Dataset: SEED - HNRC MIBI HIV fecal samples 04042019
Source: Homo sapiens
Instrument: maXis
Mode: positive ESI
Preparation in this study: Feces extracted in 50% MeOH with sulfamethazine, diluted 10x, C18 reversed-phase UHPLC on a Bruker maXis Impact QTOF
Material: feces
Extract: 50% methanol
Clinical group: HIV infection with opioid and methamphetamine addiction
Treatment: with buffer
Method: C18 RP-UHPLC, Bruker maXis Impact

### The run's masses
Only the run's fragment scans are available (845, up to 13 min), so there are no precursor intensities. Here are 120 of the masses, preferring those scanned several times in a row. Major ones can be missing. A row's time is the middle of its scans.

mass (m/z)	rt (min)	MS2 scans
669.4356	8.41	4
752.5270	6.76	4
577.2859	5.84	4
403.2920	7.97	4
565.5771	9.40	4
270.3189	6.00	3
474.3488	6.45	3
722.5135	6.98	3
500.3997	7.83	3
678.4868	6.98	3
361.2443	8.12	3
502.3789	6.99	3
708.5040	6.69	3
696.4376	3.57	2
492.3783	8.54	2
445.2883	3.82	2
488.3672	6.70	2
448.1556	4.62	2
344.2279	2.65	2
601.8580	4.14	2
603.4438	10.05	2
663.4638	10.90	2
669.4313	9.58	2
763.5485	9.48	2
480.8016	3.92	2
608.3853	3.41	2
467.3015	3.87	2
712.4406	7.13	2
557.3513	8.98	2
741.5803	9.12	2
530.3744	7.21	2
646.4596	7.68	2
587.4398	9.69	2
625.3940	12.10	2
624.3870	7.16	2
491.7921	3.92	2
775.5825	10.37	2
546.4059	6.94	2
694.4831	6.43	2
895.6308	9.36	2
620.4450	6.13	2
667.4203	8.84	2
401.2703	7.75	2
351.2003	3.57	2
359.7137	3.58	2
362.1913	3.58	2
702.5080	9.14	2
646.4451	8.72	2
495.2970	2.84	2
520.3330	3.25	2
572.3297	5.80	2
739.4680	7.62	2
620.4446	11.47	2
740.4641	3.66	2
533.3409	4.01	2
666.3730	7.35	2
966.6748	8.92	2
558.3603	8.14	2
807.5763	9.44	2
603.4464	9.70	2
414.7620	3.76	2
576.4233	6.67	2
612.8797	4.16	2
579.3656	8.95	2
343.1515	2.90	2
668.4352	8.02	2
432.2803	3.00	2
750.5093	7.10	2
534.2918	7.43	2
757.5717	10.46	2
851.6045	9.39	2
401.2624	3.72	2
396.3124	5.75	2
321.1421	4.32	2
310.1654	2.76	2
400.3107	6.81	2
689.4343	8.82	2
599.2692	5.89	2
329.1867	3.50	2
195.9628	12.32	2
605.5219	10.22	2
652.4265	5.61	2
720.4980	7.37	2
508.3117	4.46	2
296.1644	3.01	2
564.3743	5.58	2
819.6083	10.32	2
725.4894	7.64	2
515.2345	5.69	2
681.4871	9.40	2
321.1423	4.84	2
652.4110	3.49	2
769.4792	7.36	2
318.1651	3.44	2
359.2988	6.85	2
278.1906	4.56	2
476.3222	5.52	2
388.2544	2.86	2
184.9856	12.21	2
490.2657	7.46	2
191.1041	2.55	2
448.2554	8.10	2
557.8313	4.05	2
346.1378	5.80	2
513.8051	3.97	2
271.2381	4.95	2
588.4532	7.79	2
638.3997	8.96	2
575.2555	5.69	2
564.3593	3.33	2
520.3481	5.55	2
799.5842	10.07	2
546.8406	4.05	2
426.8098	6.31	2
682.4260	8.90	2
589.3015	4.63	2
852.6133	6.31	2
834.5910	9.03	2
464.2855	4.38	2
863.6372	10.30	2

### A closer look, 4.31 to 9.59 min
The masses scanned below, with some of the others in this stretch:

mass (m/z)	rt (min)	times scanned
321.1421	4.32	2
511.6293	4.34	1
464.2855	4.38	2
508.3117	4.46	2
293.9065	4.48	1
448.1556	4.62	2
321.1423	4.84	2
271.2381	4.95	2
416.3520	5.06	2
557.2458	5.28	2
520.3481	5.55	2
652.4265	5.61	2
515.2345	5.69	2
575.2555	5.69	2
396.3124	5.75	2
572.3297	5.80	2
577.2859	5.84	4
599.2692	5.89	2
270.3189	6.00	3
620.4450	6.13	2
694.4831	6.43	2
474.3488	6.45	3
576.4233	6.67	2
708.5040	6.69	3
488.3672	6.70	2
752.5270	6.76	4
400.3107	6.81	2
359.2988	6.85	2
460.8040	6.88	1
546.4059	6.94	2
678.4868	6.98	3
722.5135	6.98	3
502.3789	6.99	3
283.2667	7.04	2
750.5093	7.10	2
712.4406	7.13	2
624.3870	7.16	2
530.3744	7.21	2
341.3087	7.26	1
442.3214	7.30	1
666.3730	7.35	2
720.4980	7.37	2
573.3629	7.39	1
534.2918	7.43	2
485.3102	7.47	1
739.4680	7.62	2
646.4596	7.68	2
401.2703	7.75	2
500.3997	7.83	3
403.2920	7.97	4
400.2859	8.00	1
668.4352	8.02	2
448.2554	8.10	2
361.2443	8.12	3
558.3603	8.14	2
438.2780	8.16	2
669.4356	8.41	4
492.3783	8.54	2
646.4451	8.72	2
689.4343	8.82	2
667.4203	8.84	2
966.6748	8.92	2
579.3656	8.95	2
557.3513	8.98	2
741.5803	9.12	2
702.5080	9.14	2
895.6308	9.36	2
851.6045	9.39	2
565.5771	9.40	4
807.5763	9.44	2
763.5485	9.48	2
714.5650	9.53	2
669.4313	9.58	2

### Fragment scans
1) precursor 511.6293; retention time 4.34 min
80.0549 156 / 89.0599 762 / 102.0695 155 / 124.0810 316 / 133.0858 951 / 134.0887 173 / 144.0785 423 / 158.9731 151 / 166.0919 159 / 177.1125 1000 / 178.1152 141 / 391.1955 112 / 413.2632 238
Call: By mass alone: 89.0599 C4H9O2+. Commonly read as 89.0599 (polyethylene glycol unit), though other structures fit.

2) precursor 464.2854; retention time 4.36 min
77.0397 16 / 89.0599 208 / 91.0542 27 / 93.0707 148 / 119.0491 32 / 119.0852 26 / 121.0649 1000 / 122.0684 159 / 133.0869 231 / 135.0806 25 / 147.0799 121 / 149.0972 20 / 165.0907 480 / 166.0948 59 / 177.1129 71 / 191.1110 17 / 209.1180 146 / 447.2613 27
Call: [M+NH4]+ of C22H38O9; best candidate, uncertain: OCCOCCOCCOCCOCCOCCOCCOCCOc1ccccc1.
Ranked candidates for C22H38O9 [M+NH4]+: OCCOCCOCCOCCOCCOCCOCCOCCOc1ccccc1, p=0.67; other, p=0.33
Fragment ions: m/z 89.0599 C4H9O2+; m/z 93.0707 C7H9+; m/z 121.0649 C8H9O+; m/z 147.0799 C10H11O+; m/z 165.0907 C10H13O2+; m/z 177.1129 C8H17O4+; m/z 209.1180 C12H17O3+

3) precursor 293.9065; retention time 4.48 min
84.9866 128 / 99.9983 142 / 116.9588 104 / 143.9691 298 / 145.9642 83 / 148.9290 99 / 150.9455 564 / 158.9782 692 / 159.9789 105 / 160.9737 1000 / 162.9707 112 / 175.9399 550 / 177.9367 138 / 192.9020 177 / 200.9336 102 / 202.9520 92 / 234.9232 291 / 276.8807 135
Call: Likely inorganic or metal-containing ion.

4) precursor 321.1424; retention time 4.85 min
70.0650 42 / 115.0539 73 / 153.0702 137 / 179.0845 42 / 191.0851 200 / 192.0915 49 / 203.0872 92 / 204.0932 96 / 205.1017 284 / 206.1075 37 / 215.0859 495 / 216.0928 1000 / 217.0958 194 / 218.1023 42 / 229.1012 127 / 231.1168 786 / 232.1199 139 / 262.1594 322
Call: Candidate ion formulas, none certain: C20H21N2S+ 0.71. The first would be C20H20N2S as [M+H]+. If C20H21N2S+: peaks explained: 262.1594 C19H20N+, 231.1168 C18H15+, 229.1012 C18H13+, 215.0859 C17H11+, 205.1017 C16H13+, 191.0851 C15H11+, 153.0702 C12H9+, 115.0539 C9H7+, 70.0650 C4H8N+.

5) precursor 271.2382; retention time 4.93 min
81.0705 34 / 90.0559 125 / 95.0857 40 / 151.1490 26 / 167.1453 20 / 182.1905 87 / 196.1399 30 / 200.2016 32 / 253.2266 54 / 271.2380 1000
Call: Ion formula probably C15H31N2O2+.
Ranked candidates for C15H30N2O2 [M+H]+: 2-[dodecanimidoyl(methyl)amino]acetic acid, CCCCCCCCCCCC(=N)N(C)CC(=O)O, p=0.24; other, p=0.76
Fragment ions: m/z 81.0705 C6H9+ (loss of C9H22N2O2); m/z 90.0559 C3H8NO2+ (loss of C12H23N); m/z 95.0857 C7H11+ (loss of C8H20N2O2); m/z 151.1490 C11H19+ (loss of C4H12N2O2); m/z 182.1905 C12H24N+ (loss of C3H7NO2); m/z 200.2016 C12H26NO+ (loss of C3H5NO); m/z 271.2380 C15H31N2O2+ (precursor)

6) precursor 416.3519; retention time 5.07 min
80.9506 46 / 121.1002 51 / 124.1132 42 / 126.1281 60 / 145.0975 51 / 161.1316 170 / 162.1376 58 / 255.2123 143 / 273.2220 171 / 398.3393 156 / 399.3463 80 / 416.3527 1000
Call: Ion formula C27H46NO2+; adduct and structure open. This scan alone may not settle the call.

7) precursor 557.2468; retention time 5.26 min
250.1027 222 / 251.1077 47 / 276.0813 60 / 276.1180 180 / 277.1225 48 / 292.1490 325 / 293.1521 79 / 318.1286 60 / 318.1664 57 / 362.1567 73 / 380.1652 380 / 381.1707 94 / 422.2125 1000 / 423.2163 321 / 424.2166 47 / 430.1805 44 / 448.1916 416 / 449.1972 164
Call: [M+H]+ of C33H33FN2O5; a weak lead is O-Hydroxyatorvastatin lactone, CC(C)c1c(C(=O)Nc2ccccc2O)c(-c2ccccc2)c(-c2ccc(F)cc2)n1CCC1CC(O)CC(=O)O1 or something close to it. Class: Pyrroles.
Ranked candidates for C33H33FN2O5 [M+H]+: O-Hydroxyatorvastatin lactone, CC(C)c1c(C(=O)Nc2ccccc2O)c(-c2ccccc2)c(-c2ccc(F)cc2)n1CCC1CC(O)CC(=O)O1, p=0.15; P-Hydroxyatorvastatin lactone, CC(C)c1c(C(=O)Nc2ccc(O)cc2)c(-c2ccccc2)c(-c2ccc(F)cc2)n1CCC1CC(O)CC(=O)O1, p=0.09; other, p=0.76
Fragment ions: m/z 250.1027 C17H13FN+; m/z 276.1180 C19H15FN+; m/z 292.1490 C20H19FN+; m/z 318.1664 C22H21FN+; m/z 362.1567 C23H21FNO2+ (loss of C10H13NO3)

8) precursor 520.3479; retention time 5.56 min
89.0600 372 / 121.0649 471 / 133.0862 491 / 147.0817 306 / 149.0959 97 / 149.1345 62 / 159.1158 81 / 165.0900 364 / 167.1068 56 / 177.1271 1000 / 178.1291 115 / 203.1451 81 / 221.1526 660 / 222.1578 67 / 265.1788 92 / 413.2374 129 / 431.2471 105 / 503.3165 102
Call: Likely formula C26H46O9 ([M+NH4]+, ion C26H50NO9+). This scan alone may not settle the call.
Ranked candidates for C26H46O9 [M+NH4]+: CC(C)(C)c1ccc(OCCOCCOCCOCCOCCOCCOCCOCCO)cc1 (in silico), p=0.10; other, p=0.90
Fragment ions: m/z 89.0600 C4H9O2+; m/z 121.0649 C8H9O+; m/z 149.0959 C10H13O+; m/z 167.1068 C10H15O2+; m/z 177.1271 C12H17O+

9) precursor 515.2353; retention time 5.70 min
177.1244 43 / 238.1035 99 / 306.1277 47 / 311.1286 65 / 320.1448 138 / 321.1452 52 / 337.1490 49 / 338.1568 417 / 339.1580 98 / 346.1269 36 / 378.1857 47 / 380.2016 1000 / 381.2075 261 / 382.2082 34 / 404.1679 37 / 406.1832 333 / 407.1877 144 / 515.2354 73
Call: Likely formula C31H31FN2O4 ([M+H]+, ion C31H32FN2O4+).
Ranked candidates for C31H31FN2O4 [M+H]+: CC(C)c1c(C(=O)Nc2ccc(O)cc2)c(-c2ccccc2)c(-c2ccc(F)cc2)n1CCCCC(=O)O (in silico), p=0.16; other, p=0.84
Fragment ions: m/z 177.1244 C7H17N2O3+; m/z 238.1035 C16H13FN+; m/z 306.1277 C23H16N+; m/z 311.1286 C19H19O4+; m/z 406.1832 C25H25FNO3+ (loss of C6H7NO); m/z 515.2354 C31H32FN2O4+ (precursor)

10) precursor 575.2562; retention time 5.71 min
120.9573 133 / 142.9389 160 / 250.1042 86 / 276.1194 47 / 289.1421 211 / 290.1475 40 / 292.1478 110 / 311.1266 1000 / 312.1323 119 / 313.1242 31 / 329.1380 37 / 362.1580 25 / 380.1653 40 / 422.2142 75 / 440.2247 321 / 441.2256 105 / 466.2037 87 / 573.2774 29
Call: Ion formula C33H36FN2O6+; adduct and structure open.

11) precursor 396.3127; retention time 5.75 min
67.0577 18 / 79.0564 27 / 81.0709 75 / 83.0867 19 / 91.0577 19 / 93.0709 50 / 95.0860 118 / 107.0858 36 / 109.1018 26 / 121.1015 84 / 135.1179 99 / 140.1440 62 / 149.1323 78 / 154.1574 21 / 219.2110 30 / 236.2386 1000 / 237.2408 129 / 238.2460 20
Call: Ion formula C23H42NO4+; adduct and structure open.

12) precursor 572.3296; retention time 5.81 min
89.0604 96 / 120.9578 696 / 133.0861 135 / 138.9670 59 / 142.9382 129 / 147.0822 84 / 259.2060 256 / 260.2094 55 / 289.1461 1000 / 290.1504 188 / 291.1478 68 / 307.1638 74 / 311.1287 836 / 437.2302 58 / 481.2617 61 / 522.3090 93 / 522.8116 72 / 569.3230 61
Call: By mass alone: 89.0604 C4H9O2+.

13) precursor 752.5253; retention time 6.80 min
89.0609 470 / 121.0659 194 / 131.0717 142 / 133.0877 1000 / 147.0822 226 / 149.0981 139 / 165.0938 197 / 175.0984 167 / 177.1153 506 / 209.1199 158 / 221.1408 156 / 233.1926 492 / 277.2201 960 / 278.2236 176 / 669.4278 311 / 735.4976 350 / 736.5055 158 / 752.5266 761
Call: Neutral losses: NH3 to 735.4976.

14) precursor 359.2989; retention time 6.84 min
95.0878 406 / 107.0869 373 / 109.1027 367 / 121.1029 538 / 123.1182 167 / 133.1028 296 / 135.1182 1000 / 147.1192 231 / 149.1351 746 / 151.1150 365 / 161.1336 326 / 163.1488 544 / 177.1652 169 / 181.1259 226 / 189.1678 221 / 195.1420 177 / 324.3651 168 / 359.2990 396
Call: Not annotated.

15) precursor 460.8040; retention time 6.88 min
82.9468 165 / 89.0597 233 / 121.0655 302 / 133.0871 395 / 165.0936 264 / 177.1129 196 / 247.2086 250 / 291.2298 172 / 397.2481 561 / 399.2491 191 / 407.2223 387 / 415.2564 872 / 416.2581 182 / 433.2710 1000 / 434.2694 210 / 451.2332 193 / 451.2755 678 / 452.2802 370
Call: By mass alone: 121.0655 C8H9O+, 89.0597 C4H9O2+. Commonly read as 89.0597 (polyethylene glycol unit), though other structures fit.

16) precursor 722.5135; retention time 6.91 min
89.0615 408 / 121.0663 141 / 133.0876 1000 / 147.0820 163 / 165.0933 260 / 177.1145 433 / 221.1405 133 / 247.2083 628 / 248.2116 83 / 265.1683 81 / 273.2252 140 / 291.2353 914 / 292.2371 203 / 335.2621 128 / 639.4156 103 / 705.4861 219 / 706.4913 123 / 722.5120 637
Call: Neutral losses: NH3 to 705.4861.

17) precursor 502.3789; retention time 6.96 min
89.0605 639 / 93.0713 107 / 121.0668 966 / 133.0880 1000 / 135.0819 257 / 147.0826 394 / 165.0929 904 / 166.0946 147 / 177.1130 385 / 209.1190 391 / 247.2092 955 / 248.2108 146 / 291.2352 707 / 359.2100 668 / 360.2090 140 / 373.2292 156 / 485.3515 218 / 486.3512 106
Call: Neutral losses: NH3 to 485.3515.

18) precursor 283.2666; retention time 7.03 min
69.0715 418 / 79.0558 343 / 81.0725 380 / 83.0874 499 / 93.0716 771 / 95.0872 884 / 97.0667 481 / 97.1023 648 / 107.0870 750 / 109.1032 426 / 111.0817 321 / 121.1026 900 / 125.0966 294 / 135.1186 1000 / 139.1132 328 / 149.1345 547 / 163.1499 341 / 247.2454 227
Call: Neutral losses: 2 H2O to 247.2454.

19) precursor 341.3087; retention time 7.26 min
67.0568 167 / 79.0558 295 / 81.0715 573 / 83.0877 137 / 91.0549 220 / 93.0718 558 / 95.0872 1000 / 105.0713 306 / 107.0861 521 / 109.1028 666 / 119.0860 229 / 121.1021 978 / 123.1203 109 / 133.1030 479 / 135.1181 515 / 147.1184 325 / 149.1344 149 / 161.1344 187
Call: By mass alone: 119.0860 C9H11+, 107.0861 C8H11+.

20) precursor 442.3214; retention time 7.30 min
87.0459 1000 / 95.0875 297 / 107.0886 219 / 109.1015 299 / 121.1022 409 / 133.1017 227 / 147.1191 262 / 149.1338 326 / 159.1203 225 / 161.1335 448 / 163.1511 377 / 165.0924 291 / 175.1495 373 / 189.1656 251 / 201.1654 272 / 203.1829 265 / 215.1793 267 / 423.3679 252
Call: By mass alone: 109.1015 C8H13+.

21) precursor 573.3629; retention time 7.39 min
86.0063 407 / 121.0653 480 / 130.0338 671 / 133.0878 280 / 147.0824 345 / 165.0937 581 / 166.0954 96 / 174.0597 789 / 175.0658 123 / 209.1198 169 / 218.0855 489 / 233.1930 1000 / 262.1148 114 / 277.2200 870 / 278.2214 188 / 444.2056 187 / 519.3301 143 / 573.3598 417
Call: Neutral losses: 3 H2O to 519.3301. By mass alone: 121.0653 C8H9O+.

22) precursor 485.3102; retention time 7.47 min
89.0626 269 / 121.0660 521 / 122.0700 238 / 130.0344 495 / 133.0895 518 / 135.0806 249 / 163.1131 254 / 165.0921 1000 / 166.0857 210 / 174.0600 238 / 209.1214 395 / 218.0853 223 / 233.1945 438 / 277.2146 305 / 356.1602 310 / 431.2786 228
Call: Neutral losses: 3 H2O to 431.2786. By mass alone: 135.0806 C9H11O+.

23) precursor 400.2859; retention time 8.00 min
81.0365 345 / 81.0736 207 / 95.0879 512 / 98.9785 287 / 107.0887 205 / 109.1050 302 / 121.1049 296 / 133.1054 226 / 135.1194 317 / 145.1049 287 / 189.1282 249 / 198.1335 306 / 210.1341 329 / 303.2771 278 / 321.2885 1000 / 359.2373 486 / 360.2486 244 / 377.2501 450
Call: Not annotated.

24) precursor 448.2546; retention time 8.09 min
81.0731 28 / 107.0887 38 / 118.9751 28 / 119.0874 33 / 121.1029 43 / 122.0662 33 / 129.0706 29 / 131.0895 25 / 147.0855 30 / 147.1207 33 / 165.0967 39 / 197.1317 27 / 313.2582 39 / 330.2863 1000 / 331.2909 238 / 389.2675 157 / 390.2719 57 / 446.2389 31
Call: Ion formula probably C21H38NO9+. This spectrum alone may not be enough to confirm it. Much of the strong signal is not assigned to this ion.

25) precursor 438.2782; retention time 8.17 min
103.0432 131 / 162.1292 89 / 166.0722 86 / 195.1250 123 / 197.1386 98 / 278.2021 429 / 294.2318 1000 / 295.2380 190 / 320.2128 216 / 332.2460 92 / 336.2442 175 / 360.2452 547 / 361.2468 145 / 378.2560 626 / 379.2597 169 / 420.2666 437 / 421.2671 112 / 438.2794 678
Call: Neutral losses: H2O to 420.2666. By mass alone: 166.0722 C6H8N5O+.

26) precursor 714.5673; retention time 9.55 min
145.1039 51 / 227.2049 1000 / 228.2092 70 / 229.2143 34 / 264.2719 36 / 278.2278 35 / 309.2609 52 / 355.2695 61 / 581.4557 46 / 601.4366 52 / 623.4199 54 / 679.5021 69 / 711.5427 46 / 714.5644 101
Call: Ion formula probably C42H77NNaO6+. This ion alone may not settle the call.

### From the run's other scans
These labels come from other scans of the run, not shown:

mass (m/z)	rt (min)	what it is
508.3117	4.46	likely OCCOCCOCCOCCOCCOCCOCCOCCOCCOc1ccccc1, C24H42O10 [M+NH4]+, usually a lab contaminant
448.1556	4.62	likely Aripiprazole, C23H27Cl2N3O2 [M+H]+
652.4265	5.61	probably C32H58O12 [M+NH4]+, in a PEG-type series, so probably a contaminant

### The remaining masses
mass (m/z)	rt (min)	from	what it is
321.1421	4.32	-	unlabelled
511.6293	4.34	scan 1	unlabelled
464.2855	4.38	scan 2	tentatively OCCOCCOCCOCCOCCOCCOCCOCCOc1ccccc1, C22H38O9 [M+NH4]+, usually a lab contaminant
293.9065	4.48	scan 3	probably an inorganic or metal-containing ion
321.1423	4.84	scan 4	unlabelled
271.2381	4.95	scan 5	tentatively C15H31N2O2+
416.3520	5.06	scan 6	probably C27H46NO2+
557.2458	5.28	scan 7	tentatively O-Hydroxyatorvastatin lactone or an isomer, C33H33FN2O5 [M+H]+
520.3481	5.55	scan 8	probably C26H46O9 [M+NH4]+, in a PEG-type series, so probably a contaminant
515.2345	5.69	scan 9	probably C31H31FN2O4 [M+H]+
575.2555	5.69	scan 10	probably C33H36FN2O6+
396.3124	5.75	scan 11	probably C23H42NO4+
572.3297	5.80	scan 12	unlabelled
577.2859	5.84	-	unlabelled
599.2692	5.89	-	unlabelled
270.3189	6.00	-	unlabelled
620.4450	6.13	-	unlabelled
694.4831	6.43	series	probably an ethoxylated polymer, one of a series with steps of C2H4O
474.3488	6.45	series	probably an ethoxylated polymer, one of a series with steps of C2H4O
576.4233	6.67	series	probably an ethoxylated polymer, one of a series with steps of C2H4O
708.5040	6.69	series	probably an ethoxylated polymer, one of a series with steps of C2H4O
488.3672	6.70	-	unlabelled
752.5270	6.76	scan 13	unlabelled
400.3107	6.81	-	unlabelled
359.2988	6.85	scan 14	unlabelled
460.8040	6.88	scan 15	unlabelled
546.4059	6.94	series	probably an ethoxylated polymer, one of a series with steps of C2H4O
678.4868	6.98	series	probably an ethoxylated polymer, one of a series with steps of C2H4O
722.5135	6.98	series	probably an ethoxylated polymer, one of a series with steps of C2H4O
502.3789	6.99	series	probably an ethoxylated polymer, one of a series with steps of C2H4O
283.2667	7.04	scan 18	unlabelled
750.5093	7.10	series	probably an ethoxylated polymer, one of a series with steps of C2H4O
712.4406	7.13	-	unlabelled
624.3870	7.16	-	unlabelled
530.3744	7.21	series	probably an ethoxylated polymer, one of a series with steps of C2H4O
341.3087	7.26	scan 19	unlabelled
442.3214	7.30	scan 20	unlabelled
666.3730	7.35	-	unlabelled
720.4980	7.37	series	probably an ethoxylated polymer, one of a series with steps of C2H4O
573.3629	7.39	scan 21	unlabelled
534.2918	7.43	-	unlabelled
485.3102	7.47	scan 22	unlabelled
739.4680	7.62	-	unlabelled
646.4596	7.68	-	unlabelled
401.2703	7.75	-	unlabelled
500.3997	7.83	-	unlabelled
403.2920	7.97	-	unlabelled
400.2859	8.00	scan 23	unlabelled
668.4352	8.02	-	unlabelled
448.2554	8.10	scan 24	tentatively C21H38NO9+ (the spectrum may be mixed)
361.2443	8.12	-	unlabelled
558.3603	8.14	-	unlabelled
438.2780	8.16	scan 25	unlabelled
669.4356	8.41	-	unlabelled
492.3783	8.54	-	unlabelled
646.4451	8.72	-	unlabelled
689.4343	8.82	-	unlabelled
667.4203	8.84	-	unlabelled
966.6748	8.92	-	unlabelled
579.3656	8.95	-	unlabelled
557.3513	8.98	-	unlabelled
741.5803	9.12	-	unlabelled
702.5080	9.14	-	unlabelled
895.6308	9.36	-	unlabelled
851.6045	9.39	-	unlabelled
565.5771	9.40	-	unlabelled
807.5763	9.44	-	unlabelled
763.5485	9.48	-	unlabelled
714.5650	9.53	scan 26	tentatively C42H77NNaO6+
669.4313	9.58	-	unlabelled